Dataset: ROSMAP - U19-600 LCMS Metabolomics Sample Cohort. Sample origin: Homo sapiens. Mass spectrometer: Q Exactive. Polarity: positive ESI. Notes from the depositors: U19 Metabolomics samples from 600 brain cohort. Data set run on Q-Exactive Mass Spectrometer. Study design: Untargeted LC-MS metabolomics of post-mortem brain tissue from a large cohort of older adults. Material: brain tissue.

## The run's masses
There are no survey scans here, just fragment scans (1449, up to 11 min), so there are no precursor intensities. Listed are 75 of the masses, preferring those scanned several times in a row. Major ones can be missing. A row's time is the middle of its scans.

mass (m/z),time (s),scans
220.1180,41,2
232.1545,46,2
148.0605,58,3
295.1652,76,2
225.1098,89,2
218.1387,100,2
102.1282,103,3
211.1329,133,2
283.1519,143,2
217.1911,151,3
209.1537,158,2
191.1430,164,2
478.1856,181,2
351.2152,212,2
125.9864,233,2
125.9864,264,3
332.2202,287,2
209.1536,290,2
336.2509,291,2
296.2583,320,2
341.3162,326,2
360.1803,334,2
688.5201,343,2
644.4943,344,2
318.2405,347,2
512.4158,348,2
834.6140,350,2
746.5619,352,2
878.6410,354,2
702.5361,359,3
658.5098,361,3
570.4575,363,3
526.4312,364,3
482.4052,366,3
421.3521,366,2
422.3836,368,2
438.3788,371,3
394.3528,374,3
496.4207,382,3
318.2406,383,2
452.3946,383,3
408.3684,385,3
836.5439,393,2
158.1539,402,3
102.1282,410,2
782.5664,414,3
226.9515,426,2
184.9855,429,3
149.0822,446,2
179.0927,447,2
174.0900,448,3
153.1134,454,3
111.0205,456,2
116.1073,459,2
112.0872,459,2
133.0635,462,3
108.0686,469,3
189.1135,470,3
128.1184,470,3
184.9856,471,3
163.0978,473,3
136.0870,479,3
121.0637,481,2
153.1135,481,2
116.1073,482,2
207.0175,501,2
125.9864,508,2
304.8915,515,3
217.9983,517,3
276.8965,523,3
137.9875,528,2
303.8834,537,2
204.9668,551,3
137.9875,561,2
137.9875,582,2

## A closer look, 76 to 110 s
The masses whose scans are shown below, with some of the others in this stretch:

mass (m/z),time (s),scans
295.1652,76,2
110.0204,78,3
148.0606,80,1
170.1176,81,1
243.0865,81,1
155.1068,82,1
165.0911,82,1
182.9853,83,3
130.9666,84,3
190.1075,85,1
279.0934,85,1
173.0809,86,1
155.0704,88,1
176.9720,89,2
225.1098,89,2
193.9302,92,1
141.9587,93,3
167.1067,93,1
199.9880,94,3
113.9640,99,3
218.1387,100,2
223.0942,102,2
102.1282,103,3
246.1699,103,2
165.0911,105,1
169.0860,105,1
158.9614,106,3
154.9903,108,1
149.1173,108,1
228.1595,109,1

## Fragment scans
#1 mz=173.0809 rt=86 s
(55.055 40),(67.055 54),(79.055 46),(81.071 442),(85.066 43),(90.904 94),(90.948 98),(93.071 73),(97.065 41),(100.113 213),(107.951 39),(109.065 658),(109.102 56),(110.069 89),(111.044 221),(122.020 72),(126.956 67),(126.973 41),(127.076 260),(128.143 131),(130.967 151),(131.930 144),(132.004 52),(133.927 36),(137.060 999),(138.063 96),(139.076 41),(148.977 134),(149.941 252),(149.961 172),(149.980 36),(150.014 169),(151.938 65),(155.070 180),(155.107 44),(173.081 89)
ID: Ion C8H13O4+, likely [M+H]+ of C8H12O4; structure open. Estimated probability 0.81.
Peak formulas, by exact mass: 55.055 C4H7+; 67.055 C5H7+; 79.055 C6H7+ (C2H6O4 lost); 81.071 C6H9+ (C2H4O4 lost); 85.066 C5H9O+ (C3H4O3 lost); 93.071 C7H9+ (CH4O4 lost); 97.065 C6H9O+ (C2H4O3 lost); 109.065 C7H9O+ (CH2O2 + H2O lost); 111.044 C6H7O2+ (C2H6O2 lost); 127.076 C7H11O2+ (CH2O2 lost); 137.060 C8H9O2+ (2 H2O lost); 155.070 C8H11O3+ (H2O lost); 173.081 precursor

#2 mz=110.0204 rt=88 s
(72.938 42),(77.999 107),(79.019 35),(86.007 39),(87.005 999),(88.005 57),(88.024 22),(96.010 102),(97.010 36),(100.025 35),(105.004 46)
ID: Reads as inorganic or metal-containing ion. A better scan would help confirm this. Estimated probability 0.89.

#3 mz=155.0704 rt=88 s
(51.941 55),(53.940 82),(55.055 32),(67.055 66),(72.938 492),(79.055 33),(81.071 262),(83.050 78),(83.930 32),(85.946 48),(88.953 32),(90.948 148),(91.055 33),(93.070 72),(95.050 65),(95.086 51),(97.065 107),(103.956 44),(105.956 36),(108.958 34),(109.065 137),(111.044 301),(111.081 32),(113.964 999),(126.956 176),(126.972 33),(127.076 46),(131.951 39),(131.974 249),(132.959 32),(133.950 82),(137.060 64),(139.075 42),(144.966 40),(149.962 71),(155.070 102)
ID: Elutes with scan 1, and the two masses fit one molecule, C8H12O4, as [M+H]+ there and [M+H-H2O]+ here. So this ion is probably C8H11O3+.

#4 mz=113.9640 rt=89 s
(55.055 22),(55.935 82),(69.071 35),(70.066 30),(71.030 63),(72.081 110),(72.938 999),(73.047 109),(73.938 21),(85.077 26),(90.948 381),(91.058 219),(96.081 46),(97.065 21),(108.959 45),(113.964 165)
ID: Likely iron adduct ion: FeC2H4NO+. Estimated probability 0.97.

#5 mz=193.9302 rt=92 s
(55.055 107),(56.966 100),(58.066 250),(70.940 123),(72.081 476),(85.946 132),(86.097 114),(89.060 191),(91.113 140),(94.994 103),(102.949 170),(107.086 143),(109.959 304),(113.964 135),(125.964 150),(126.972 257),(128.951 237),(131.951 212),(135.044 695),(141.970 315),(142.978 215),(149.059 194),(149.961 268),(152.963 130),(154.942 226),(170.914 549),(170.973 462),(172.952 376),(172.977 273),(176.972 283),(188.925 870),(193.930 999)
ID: Reads as inorganic or metal-containing ion. Estimated probability 0.80.

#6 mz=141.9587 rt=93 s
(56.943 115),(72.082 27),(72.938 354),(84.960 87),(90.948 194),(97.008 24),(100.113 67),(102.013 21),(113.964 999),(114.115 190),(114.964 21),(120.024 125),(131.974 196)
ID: Reads as inorganic or metal-containing ion. Estimated probability 0.80.

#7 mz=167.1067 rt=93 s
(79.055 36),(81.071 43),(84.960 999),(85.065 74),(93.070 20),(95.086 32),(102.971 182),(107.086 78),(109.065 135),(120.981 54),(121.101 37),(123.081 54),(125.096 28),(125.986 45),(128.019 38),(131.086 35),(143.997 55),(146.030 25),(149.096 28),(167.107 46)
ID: Ion C10H15O2+, likely [M+H]+ of C10H14O2; structure open. Much of the strong signal is not assigned to this ion.

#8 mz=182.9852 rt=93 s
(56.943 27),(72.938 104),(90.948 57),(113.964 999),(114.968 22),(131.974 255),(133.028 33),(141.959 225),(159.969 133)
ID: Reads as inorganic or metal-containing ion. Estimated probability 0.80.

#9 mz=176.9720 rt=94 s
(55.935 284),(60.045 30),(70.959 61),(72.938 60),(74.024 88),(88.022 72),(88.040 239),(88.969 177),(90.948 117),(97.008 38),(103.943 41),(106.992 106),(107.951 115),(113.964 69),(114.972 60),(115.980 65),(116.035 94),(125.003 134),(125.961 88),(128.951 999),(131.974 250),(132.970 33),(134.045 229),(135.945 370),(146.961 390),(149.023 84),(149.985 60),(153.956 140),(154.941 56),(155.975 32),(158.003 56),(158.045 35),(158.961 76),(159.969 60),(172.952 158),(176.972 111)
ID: Reads as inorganic or metal-containing ion. Estimated probability 0.80.

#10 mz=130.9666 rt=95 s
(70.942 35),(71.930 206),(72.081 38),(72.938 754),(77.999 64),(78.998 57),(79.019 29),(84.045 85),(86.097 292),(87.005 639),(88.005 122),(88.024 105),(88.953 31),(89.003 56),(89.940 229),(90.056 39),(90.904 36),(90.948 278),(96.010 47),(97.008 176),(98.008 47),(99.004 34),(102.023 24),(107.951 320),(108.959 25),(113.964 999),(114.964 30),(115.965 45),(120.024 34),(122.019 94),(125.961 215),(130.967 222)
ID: Likely iron adduct ion: FeC2H5NO2+. Estimated probability 0.97.

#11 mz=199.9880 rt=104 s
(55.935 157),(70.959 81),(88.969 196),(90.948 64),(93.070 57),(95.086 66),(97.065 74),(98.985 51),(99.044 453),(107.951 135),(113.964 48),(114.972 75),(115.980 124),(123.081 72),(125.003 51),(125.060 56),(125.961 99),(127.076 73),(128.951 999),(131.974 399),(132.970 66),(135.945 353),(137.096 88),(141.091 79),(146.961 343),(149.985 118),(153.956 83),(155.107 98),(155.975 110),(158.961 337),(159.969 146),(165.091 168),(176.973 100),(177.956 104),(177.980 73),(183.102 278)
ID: Likely iron adduct ion: FeC5H8N2O3+. Estimated probability 0.96.

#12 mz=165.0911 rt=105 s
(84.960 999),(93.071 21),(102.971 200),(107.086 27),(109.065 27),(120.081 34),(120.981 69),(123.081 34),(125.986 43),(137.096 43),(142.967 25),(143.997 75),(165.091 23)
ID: The ion is C10H13O2+. A better scan would help confirm this. Much of the strong signal is not assigned to this ion.

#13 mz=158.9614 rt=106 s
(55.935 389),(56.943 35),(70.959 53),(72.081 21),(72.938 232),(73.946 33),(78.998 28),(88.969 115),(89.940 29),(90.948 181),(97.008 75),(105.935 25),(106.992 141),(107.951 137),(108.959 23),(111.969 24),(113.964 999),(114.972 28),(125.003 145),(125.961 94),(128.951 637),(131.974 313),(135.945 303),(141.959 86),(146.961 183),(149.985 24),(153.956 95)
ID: Reads as salt cluster ion. Estimated probability 0.80.

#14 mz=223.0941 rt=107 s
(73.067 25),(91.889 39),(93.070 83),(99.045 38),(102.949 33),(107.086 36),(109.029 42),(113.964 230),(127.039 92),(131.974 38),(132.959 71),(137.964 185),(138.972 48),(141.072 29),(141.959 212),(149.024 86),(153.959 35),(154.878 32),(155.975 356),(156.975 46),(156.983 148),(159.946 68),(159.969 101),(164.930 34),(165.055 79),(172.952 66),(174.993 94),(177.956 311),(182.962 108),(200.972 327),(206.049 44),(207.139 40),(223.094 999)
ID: The ion is C10H16NaO4+. Another ion of the same compound would help confirm this. Much of the strong signal is not assigned to this ion.

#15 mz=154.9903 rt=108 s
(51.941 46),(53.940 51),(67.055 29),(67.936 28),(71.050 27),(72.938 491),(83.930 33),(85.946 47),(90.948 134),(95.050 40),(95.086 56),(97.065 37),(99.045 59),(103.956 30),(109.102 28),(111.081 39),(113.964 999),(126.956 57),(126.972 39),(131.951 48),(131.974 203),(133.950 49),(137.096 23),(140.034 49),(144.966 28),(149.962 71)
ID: Reads as inorganic or metal-containing ion. Estimated probability 0.80.

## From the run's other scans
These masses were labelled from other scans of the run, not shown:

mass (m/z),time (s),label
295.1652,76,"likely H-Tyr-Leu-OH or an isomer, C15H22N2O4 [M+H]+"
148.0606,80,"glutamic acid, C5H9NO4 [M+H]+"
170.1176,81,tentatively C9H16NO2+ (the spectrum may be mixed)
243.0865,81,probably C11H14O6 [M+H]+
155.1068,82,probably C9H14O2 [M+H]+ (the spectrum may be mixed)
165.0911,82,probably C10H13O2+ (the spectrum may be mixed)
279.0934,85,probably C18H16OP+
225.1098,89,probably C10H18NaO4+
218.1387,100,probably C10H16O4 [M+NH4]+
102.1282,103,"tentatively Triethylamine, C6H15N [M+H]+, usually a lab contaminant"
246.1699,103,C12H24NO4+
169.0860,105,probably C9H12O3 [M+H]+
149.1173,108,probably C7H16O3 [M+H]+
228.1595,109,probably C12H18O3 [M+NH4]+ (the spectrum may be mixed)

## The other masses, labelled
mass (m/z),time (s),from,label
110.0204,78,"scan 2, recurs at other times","probably an inorganic or metal-containing ion (perhaps background, or a peak's tail)"
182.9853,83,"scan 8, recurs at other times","probably an inorganic or metal-containing ion (perhaps background, or a peak's tail)"
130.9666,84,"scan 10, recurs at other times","probably an iron adduct ion (perhaps background, or a peak's tail)"
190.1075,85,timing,probably [M+NH4]+ of the molecule that gives 173.0809 (C8H12O4)
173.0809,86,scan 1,probably C8H12O4 [M+H]+
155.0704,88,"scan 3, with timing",probably [M+H-H2O]+ of the molecule that gives 173.0809 (C8H12O4)
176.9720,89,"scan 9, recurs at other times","probably an inorganic or metal-containing ion (perhaps background, or a peak's tail)"
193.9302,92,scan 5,probably an inorganic or metal-containing ion
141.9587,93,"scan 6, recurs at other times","probably an inorganic or metal-containing ion (perhaps background, or a peak's tail)"
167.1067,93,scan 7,probably C10H14O2 [M+H]+ (the spectrum may be mixed)
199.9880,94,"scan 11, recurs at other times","probably an iron adduct ion (perhaps background, or a peak's tail)"
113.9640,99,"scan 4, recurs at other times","probably an iron adduct ion (perhaps background, or a peak's tail)"
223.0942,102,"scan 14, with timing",probably [M+Na]+ of the molecule that gives 218.1387 (C10H16O4)
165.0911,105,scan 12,probably C10H13O2+ (the spectrum may be mixed)
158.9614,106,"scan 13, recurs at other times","probably a salt cluster ion (perhaps background, or a peak's tail)"
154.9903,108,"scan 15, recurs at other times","probably an inorganic or metal-containing ion (perhaps background, or a peak's tail)"

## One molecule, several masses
- At 86 s, 3 masses probably come from one molecule, C8H12O4: 173.0809 [M+H]+, 190.1075 [M+NH4]+ and 155.0704 [M+H-H2O]+.
- At 100 s, 2 masses probably come from one molecule, C10H16O4: 218.1387 [M+NH4]+ and 223.0942 [M+Na]+.